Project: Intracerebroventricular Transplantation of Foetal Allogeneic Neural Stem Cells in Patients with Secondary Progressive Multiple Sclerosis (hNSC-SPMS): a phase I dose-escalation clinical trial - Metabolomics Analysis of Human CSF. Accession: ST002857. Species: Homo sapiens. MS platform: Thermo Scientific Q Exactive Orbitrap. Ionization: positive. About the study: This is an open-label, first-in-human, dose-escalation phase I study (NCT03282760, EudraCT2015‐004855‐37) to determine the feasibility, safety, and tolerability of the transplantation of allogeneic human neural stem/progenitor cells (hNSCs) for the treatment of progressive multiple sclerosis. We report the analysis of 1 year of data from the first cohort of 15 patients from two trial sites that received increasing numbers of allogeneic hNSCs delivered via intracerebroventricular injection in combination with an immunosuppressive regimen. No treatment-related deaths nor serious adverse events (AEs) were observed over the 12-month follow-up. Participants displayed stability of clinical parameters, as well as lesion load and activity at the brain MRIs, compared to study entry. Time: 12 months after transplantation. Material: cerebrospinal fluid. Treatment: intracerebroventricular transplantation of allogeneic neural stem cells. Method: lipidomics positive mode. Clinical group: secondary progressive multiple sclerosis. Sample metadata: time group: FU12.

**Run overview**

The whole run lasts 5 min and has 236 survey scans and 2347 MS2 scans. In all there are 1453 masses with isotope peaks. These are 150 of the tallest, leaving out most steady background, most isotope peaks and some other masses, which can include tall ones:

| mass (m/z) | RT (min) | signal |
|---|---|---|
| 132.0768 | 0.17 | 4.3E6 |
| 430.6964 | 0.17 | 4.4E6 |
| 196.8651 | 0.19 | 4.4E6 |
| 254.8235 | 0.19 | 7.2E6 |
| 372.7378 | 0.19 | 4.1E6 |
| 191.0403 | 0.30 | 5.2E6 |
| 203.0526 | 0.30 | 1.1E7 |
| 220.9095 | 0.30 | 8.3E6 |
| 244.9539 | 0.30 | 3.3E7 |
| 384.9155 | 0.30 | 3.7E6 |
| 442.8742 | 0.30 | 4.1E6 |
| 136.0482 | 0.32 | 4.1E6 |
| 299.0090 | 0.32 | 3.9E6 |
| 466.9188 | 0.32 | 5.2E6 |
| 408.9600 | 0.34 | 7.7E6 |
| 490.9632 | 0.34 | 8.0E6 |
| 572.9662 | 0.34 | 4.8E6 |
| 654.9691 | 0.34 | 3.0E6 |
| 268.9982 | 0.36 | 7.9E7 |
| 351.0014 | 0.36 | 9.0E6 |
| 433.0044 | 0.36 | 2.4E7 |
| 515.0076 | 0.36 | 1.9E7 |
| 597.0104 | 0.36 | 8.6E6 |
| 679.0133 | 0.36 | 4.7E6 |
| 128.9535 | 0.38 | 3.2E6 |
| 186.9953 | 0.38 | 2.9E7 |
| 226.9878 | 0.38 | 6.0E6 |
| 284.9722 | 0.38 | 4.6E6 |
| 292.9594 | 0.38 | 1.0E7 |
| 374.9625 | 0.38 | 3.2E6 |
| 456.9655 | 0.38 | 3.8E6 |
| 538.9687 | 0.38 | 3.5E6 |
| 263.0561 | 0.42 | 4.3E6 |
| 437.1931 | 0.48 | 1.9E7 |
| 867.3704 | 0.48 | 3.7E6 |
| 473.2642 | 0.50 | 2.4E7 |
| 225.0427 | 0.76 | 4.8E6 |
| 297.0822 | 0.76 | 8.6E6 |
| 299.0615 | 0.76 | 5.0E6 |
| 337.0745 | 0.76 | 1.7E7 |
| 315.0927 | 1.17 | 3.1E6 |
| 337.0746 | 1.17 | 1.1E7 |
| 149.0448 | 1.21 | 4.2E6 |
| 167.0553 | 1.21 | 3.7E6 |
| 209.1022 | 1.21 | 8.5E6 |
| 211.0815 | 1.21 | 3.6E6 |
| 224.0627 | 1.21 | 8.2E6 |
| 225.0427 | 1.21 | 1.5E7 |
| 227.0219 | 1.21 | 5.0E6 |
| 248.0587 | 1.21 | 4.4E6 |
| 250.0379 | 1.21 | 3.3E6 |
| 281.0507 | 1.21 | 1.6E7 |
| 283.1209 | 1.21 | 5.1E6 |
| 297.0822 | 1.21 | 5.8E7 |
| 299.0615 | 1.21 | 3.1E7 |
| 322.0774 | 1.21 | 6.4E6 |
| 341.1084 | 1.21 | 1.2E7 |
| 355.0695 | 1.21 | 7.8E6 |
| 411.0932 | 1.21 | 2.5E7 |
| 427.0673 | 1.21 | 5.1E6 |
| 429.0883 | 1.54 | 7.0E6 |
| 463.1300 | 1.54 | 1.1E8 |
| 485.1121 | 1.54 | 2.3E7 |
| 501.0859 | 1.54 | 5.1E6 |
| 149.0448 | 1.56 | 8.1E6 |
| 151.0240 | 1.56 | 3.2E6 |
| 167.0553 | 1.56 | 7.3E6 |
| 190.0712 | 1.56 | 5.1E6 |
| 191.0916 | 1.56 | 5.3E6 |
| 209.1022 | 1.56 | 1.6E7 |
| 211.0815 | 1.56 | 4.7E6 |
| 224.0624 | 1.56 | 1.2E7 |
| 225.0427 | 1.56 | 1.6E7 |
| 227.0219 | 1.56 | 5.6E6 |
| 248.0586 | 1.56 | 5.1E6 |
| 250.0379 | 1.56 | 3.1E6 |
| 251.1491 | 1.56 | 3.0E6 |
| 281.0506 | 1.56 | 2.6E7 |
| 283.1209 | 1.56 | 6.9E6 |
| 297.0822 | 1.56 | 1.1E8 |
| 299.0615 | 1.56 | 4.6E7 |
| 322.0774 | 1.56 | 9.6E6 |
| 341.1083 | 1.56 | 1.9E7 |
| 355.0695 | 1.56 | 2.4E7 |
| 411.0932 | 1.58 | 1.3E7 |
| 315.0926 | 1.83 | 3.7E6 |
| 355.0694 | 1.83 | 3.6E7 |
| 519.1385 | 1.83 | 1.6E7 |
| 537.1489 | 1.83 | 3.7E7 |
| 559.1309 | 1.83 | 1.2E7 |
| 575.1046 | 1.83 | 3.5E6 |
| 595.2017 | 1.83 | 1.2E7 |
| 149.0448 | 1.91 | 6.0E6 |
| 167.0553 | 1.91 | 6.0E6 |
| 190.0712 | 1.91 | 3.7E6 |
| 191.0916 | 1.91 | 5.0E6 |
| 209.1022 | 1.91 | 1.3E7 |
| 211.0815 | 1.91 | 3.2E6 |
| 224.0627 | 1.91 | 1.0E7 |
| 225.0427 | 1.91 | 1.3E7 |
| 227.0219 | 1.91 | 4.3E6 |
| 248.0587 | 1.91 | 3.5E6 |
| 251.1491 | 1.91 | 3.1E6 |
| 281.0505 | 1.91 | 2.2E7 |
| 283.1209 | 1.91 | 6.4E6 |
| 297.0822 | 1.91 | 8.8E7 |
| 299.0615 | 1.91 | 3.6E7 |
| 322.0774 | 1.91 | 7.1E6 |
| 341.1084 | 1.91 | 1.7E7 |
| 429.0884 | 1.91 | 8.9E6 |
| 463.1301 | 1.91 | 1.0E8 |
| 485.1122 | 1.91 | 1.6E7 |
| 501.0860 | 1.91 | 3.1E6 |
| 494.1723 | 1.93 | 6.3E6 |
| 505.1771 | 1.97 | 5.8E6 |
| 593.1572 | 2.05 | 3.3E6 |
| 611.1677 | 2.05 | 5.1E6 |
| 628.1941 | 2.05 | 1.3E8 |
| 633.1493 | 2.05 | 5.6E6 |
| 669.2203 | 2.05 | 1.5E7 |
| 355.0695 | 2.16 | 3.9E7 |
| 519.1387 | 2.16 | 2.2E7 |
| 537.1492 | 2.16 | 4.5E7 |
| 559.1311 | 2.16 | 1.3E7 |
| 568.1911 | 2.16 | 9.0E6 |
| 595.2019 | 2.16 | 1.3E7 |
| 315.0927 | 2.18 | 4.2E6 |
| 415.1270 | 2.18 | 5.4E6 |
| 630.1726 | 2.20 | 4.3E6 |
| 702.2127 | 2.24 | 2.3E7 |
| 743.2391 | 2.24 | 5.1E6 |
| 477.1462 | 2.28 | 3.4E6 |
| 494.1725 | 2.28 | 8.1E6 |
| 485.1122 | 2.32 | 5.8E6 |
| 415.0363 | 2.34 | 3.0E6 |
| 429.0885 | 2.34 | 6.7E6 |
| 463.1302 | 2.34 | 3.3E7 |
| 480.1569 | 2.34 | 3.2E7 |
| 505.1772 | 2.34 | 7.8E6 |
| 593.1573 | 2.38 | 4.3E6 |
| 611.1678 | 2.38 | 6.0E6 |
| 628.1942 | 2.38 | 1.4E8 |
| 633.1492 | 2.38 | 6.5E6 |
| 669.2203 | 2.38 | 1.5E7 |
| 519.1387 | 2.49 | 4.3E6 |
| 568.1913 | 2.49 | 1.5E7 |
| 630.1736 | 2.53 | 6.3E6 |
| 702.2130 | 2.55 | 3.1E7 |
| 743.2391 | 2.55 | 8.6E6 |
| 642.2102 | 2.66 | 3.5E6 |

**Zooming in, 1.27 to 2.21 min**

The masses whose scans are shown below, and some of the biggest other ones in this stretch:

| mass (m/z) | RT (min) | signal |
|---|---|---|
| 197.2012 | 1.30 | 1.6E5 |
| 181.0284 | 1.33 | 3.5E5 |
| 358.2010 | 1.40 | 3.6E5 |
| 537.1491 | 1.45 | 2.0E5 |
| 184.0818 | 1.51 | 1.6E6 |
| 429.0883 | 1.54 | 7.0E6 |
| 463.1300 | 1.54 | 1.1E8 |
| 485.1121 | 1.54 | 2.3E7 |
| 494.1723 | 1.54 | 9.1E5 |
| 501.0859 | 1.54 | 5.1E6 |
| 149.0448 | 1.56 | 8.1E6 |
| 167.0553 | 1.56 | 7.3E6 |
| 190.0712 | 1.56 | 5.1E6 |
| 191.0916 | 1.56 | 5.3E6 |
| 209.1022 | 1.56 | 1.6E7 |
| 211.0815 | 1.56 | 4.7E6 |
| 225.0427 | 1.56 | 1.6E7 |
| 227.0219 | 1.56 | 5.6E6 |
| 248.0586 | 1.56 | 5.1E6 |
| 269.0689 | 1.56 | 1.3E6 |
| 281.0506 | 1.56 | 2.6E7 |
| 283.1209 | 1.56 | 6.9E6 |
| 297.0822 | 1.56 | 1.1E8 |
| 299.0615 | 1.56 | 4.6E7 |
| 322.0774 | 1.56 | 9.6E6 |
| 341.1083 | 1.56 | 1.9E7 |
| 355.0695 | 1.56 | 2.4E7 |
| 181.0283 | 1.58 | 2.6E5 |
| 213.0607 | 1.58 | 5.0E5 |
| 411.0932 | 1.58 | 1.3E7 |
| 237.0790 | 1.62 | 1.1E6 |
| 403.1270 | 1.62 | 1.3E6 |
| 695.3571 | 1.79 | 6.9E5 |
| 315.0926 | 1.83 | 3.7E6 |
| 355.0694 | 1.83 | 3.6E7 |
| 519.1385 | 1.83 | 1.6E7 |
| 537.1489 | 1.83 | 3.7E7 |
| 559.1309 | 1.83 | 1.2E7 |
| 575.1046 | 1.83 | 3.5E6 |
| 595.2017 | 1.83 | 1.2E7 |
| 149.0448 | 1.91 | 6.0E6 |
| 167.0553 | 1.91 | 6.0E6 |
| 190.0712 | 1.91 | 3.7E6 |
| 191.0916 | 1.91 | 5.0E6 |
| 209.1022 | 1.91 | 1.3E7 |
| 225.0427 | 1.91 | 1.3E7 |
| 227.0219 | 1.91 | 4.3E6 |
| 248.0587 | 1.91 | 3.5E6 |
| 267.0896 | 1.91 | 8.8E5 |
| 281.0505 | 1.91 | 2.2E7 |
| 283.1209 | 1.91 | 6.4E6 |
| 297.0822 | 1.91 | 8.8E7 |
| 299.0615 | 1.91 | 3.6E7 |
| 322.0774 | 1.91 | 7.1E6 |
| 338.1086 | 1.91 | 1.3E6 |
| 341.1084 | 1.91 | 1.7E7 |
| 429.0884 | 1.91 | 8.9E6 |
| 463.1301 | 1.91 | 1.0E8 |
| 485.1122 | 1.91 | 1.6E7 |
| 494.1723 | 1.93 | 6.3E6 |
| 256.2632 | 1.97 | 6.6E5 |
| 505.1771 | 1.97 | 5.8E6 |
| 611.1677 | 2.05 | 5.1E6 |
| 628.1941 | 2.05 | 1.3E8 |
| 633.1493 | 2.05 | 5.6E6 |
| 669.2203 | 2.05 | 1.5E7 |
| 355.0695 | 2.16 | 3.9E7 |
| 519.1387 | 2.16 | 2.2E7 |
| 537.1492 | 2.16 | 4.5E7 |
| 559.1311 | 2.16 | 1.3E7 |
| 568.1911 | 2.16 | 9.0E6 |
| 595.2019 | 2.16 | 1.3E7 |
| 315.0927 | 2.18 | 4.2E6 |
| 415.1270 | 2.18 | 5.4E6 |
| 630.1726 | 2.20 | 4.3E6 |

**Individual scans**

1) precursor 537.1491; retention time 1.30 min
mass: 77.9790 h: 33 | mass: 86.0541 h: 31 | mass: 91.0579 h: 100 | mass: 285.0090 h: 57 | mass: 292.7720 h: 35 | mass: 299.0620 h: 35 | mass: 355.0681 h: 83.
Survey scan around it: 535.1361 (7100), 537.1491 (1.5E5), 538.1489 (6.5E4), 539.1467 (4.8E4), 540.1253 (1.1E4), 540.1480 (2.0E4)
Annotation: Likely siloxane background ion.

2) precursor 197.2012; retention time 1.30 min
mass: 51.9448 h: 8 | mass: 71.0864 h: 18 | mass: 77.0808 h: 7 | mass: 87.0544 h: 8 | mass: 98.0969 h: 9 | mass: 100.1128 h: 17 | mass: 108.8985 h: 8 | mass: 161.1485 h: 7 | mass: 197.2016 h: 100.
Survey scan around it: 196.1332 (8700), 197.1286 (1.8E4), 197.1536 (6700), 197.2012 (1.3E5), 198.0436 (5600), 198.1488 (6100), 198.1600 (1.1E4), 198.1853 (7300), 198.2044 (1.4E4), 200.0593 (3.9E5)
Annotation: Composition C12H25N2+; not identified further. A better scan would help confirm this.

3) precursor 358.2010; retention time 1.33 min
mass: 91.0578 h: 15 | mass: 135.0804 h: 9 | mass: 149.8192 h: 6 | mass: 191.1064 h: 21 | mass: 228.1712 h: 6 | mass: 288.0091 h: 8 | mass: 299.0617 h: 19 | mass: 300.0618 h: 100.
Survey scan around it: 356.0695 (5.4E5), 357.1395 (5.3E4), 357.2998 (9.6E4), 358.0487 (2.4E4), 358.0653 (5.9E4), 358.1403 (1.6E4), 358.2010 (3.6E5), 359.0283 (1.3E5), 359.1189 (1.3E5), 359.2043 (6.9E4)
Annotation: Ion formula probably C21H28NO4+. Much of the strong signal is not assigned to this ion.

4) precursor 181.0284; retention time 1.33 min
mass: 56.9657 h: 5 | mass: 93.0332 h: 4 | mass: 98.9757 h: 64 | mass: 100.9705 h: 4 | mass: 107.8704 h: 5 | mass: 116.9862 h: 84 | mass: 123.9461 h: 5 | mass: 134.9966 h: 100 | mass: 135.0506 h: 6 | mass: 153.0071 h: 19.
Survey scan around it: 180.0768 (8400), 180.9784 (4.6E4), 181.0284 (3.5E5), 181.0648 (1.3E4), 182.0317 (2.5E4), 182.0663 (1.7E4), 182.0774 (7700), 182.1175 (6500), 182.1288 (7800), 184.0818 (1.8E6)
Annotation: Reads as calcium adduct ion (CaC6H9N2O2+).

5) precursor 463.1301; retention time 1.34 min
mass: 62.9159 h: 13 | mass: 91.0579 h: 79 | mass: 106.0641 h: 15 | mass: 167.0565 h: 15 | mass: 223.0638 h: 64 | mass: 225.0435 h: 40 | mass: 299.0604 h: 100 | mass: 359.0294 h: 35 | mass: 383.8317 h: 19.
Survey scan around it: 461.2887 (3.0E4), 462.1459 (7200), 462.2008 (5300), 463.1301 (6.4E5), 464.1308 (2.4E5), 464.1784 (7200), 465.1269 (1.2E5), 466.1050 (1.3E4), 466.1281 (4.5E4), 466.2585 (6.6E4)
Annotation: Likely siloxane background ion.

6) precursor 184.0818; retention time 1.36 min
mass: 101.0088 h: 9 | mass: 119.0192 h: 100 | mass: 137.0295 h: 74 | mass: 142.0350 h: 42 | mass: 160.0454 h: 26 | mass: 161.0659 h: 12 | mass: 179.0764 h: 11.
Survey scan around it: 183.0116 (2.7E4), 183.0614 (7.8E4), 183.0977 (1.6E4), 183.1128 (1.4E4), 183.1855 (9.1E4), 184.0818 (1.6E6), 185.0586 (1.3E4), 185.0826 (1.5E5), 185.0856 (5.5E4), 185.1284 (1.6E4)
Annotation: Reads as magnesium adduct ion (MgC7H14NO3+).

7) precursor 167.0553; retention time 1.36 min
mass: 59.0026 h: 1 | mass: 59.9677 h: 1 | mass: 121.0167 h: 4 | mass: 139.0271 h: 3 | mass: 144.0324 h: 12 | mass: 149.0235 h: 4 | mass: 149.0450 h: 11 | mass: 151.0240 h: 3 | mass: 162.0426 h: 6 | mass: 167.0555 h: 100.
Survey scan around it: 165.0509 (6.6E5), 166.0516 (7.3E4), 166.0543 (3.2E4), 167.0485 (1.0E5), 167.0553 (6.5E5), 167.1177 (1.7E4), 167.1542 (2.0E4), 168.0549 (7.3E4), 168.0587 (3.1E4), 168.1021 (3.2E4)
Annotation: Precursor loses H2O to 149.0450. Assigned ions: 151.0240 C4H7O6+, 149.0450 C5H9O5+. Composition C5H11O6+; not identified further.

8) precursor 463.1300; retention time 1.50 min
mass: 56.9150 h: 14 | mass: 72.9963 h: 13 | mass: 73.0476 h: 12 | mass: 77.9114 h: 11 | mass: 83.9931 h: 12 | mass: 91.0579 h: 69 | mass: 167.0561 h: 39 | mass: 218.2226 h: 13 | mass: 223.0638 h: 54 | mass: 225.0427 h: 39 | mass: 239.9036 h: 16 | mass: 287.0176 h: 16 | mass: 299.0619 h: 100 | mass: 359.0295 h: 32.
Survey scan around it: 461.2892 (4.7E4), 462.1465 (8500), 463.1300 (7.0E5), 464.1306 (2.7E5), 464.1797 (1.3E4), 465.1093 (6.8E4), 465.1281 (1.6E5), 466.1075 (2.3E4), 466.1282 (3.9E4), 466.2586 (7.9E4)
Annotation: Likely siloxane background ion.

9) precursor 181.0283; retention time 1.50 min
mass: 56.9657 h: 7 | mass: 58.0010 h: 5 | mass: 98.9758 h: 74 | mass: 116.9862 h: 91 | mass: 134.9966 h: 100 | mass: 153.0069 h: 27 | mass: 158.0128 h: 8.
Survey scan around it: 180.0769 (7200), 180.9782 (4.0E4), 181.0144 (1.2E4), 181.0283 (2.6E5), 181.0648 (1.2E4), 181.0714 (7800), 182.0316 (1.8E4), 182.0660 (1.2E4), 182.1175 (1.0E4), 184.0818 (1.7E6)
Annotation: Reads as calcium adduct ion (CaC6H9N2O2+).

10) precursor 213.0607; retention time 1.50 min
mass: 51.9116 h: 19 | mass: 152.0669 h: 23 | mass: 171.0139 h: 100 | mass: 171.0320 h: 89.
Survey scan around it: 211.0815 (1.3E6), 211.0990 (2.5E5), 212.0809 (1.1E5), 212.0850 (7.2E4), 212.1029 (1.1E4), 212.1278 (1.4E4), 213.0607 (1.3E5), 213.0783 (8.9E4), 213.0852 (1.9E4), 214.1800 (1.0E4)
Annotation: Precursor loses C3H6 to 171.0139. Ion formula probably C6H13O8+. The spectrum may be mixed.

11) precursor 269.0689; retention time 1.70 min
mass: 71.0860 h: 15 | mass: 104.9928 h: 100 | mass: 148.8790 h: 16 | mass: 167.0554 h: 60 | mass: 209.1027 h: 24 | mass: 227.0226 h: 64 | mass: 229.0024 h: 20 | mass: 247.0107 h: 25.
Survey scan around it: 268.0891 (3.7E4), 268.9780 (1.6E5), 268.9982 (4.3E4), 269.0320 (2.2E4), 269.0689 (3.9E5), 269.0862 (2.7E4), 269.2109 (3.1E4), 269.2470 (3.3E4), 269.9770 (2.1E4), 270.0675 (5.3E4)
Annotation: Precursor loses C3H6 to 227.0226. No confident formula. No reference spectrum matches.

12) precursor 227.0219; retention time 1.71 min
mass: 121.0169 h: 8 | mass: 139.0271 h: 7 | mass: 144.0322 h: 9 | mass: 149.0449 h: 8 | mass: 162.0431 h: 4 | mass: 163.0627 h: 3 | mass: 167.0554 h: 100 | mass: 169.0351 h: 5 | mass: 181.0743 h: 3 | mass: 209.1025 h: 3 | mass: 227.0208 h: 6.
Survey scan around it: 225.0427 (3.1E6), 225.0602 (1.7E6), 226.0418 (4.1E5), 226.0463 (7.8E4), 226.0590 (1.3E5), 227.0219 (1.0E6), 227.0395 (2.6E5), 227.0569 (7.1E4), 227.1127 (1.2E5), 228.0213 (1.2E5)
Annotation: Likely siloxane background ion.

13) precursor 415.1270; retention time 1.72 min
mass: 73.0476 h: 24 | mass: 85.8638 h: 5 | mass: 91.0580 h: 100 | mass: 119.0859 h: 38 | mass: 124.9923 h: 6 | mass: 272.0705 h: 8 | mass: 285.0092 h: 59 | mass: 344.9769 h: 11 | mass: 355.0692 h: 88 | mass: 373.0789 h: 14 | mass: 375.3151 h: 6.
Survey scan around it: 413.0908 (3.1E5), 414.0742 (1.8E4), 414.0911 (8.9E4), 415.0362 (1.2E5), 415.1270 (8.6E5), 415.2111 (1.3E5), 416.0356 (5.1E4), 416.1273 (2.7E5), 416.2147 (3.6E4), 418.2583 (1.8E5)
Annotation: Likely siloxane background ion.

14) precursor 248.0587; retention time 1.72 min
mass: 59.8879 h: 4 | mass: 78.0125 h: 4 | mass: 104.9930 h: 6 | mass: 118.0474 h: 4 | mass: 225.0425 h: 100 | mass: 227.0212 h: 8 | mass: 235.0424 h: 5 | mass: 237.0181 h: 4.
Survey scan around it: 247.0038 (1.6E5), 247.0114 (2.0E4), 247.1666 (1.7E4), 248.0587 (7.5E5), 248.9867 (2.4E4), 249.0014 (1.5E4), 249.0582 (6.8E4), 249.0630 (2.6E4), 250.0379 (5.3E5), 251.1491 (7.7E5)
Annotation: Likely siloxane background ion.

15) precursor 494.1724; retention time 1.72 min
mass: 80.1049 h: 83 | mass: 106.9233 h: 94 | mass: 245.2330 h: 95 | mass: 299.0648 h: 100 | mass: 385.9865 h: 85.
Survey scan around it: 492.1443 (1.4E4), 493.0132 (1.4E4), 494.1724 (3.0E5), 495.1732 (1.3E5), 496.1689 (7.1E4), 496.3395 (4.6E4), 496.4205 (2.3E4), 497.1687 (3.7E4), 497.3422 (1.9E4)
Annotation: Likely siloxane background ion. A better scan would help confirm this.

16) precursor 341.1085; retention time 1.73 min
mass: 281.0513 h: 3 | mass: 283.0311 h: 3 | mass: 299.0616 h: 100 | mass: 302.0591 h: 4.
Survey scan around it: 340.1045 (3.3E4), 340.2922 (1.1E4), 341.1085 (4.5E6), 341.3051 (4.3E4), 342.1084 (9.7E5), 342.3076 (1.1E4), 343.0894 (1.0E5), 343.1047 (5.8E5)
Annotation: Likely siloxane background ion.

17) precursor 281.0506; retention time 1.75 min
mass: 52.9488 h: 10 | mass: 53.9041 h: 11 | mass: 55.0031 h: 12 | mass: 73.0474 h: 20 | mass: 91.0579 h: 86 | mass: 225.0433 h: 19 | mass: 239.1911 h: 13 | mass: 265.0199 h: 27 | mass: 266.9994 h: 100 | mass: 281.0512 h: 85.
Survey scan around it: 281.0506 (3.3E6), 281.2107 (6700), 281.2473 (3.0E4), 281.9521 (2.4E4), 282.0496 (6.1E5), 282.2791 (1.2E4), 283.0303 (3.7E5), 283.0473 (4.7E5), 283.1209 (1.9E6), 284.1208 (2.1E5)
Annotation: Likely siloxane background ion.

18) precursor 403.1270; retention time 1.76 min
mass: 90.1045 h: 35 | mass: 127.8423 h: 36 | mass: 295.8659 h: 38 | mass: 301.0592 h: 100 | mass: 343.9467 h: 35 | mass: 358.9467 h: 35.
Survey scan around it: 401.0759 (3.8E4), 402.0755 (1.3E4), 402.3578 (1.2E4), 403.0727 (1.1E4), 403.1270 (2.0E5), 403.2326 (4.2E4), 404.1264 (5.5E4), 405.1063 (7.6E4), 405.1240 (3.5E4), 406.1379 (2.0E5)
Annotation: Ion formula probably C21H20N2NaO5+. A better scan would help confirm this. Much of the strong signal is not assigned to this ion.

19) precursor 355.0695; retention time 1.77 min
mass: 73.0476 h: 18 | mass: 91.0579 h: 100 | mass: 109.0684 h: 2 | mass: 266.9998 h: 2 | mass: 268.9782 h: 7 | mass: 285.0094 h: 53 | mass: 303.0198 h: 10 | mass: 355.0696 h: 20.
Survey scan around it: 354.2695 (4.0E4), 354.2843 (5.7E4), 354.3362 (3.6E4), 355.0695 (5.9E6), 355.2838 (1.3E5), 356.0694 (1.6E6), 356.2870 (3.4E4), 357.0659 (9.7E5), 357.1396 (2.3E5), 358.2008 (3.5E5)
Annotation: Likely siloxane background ion.

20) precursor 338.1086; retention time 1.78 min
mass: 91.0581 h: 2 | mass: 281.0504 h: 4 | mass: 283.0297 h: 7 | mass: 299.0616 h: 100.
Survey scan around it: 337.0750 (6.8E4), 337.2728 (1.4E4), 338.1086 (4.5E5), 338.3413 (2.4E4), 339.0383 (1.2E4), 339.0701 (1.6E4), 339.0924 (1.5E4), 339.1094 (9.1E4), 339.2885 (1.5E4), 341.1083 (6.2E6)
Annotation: Likely siloxane background ion.

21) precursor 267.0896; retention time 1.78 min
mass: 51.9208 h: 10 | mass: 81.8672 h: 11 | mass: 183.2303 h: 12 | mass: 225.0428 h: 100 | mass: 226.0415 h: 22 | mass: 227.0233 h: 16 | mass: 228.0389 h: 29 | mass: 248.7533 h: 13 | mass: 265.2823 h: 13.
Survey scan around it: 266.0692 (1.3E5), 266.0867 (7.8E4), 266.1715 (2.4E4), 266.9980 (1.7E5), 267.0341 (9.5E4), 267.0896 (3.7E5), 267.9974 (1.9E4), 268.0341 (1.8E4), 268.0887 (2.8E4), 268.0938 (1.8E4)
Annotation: Likely siloxane background ion.

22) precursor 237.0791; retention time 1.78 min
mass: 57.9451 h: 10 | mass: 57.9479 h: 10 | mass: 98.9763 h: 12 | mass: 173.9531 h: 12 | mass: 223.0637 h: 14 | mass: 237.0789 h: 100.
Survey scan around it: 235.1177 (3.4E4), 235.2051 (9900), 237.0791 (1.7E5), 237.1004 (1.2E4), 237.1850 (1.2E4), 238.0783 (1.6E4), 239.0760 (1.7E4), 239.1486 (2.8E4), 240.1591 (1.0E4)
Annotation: Likely siloxane background ion. A better scan would help confirm this.

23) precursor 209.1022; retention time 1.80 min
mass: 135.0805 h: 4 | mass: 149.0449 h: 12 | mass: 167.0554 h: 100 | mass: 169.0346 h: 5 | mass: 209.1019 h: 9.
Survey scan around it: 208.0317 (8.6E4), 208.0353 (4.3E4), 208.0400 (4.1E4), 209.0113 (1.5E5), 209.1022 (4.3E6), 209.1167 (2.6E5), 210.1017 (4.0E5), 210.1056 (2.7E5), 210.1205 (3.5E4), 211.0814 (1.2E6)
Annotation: Precursor loses C3H6 to 167.0554. Ion formula probably C8H17O6+.
Structure candidates for C8H16O6 [M+H]+, most likely first:
propan-2-yl (2S,3R,4R)-2,3,4,5-tetrahydroxypentanoate, CC(C)OC(=O)C(O)C(O)C(O)CO: 0.19
not listed: 0.81

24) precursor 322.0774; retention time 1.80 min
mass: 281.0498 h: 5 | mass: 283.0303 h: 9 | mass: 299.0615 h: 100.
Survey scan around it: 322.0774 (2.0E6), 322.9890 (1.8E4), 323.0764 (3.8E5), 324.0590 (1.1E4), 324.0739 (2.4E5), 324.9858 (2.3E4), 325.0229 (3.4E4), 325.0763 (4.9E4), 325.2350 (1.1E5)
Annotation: Likely siloxane background ion.

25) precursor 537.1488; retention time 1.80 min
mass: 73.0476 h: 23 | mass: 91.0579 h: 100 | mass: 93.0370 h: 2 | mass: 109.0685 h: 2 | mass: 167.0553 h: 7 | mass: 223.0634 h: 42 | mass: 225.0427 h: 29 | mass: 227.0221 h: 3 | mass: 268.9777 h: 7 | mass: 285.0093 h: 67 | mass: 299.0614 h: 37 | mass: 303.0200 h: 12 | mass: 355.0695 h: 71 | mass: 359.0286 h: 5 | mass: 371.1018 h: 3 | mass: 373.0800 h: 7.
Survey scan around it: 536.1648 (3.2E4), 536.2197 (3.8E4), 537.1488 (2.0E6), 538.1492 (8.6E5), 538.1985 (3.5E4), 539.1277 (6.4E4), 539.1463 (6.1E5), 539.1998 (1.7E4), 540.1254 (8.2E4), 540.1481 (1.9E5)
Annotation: Likely siloxane background ion.

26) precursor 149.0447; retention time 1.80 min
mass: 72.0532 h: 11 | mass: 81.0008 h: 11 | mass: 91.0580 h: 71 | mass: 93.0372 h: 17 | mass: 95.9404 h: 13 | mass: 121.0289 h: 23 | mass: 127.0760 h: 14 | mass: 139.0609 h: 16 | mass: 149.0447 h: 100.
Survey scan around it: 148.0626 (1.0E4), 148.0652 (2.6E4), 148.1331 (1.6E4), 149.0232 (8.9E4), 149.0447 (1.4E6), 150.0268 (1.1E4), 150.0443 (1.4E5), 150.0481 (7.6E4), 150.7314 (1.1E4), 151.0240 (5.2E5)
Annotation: Comes out with scan 23, which has this ion among its fragments, so it may be a piece broken off in the ion source. Without that clue: Composition C5H9O5+; not identified further. Another ion of the same compound would help confirm this.

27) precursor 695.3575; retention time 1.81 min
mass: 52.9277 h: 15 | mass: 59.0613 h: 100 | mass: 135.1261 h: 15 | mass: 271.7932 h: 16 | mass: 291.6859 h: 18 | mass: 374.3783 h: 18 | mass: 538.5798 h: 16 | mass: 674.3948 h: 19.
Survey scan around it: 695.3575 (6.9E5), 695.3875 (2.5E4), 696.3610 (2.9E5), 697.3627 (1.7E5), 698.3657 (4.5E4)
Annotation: Ion formula probably C35H57N2O8P2+. Another ion of the same compound would help confirm this.

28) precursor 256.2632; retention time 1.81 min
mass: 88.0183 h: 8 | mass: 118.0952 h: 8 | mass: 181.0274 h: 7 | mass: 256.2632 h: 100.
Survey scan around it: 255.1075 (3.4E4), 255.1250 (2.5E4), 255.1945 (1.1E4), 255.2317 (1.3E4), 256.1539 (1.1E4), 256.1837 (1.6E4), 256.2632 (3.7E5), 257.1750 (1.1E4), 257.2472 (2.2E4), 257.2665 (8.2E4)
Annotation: Ion formula probably C16H34NO+. A better scan would help confirm this.

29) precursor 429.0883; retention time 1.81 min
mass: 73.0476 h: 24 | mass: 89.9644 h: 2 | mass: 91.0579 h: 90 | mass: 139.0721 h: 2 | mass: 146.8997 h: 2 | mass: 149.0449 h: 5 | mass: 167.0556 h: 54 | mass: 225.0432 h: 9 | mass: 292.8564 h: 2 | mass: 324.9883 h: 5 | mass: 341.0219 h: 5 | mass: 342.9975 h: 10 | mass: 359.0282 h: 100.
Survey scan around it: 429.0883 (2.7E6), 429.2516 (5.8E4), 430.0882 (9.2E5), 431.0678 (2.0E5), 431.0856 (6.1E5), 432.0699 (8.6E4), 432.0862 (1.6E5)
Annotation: Likely siloxane background ion.

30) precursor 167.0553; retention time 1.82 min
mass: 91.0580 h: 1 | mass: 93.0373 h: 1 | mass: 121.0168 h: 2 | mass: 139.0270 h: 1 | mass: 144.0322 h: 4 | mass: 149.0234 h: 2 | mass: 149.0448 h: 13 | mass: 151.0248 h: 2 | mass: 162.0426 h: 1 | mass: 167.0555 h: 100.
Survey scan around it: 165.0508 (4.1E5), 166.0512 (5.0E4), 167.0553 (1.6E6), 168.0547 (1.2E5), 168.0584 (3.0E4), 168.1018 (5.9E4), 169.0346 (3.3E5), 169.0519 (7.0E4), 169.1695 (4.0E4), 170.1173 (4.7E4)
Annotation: Appears at about the same time as scan 23, whose fragments include this mass, so it may be a piece formed before the scan. From this scan alone: Precursor loses H2O to 149.0448. Tentatively Xylonic acid, O=C(O)C(O)C(O)C(O)CO (C5H10O6, [M+H]+).
Structure candidates for C5H10O6 [M+H]+, most likely first:
Xylonic acid, O=C(O)C(O)C(O)C(O)CO: 0.70
not listed: 0.30

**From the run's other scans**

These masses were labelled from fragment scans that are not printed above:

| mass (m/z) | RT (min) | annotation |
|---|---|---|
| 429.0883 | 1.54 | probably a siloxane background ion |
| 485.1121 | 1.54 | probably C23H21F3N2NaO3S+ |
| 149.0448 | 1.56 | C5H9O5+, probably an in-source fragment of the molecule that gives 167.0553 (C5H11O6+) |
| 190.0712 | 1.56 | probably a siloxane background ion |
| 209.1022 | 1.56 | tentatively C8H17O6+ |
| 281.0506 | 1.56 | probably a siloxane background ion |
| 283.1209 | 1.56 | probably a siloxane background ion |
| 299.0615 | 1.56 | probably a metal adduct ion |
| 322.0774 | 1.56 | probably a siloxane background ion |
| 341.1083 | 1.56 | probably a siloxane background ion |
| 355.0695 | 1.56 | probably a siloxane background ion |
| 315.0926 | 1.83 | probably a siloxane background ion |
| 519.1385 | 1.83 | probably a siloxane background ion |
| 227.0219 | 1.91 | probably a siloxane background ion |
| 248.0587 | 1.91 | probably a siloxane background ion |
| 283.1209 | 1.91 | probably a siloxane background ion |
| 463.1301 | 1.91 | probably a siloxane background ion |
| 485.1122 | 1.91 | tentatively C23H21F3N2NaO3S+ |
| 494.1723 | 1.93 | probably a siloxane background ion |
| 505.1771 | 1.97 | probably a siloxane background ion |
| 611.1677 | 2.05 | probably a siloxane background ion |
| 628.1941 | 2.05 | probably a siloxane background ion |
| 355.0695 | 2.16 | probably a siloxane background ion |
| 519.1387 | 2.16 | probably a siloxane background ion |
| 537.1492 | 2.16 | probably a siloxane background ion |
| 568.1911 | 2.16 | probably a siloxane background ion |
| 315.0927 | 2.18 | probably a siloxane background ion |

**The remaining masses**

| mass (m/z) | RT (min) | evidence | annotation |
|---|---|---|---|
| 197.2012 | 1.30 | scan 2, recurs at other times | probably C12H25N2+ (perhaps background, or a peak's tail) |
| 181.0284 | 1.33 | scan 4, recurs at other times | probably a calcium adduct ion (perhaps background, or a peak's tail) |
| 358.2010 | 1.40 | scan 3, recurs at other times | tentatively C21H28NO4+ (the spectrum may be mixed) (perhaps background, or a peak's tail) |
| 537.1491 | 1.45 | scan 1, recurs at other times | probably a siloxane background ion (perhaps background, or a peak's tail) |
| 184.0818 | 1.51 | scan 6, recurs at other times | probably a magnesium adduct ion (perhaps background, or a peak's tail) |
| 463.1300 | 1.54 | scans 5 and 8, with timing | probably [M+H]+ of the molecule that gives 485.1121 (C23H21F3N2O3S) |
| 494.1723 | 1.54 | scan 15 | probably a siloxane background ion |
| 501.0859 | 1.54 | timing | probably [M+K]+ of the molecule that gives 485.1121 (C23H21F3N2O3S) |
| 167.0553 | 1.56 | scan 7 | probably C5H11O6+ |
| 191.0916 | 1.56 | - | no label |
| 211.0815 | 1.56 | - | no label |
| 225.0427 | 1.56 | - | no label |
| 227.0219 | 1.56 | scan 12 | probably a siloxane background ion |
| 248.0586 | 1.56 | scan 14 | probably a siloxane background ion |
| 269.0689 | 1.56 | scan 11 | no label |
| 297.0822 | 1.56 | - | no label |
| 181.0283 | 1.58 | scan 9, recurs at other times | probably a calcium adduct ion (perhaps background, or a peak's tail) |
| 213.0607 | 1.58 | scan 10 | tentatively C6H13O8+ (the spectrum may be mixed) |
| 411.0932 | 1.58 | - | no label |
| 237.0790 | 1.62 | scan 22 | probably a siloxane background ion |
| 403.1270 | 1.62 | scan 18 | tentatively C21H20N2NaO5+ (the spectrum may be mixed) |
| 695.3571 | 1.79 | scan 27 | tentatively C35H57N2O8P2+ |
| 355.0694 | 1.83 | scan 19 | probably a siloxane background ion |
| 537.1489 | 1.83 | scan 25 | probably a siloxane background ion |
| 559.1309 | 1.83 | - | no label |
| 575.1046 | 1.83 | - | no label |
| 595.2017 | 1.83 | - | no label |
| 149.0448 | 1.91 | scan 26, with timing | probably [M+H-H2O]+ of the molecule that gives 167.0553 (tentatively Xylonic acid) |
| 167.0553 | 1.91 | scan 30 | tentatively Xylonic acid, C5H10O6 [M+H]+ |
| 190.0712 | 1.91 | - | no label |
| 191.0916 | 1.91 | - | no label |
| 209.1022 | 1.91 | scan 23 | tentatively C8H17O6+ |
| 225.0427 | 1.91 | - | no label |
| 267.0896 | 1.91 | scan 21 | probably a siloxane background ion |
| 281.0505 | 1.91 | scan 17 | probably a siloxane background ion |
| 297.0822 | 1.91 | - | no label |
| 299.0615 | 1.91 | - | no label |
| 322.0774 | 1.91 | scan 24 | probably a siloxane background ion |
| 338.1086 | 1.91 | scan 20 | probably a siloxane background ion |
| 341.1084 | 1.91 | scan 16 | probably a siloxane background ion |
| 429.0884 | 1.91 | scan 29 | probably a siloxane background ion |
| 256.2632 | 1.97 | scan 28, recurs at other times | tentatively C16H34NO+ (perhaps background, or a peak's tail) |
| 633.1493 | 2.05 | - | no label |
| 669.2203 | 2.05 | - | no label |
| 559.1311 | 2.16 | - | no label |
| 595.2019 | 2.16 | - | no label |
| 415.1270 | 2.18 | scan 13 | probably a siloxane background ion |
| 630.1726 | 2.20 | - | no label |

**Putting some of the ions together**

- At 1.54 min, 3 masses probably come from one molecule, C23H21F3N2O3S: 485.1121 [M+Na]+, 463.1300 [M+H]+ and 501.0859 [M+K]+.
- At 1.91 min, 2 masses probably come from one molecule, tentatively Xylonic acid (C5H10O6): 167.0553 [M+H]+ and 149.0448 [M+H-H2O]+.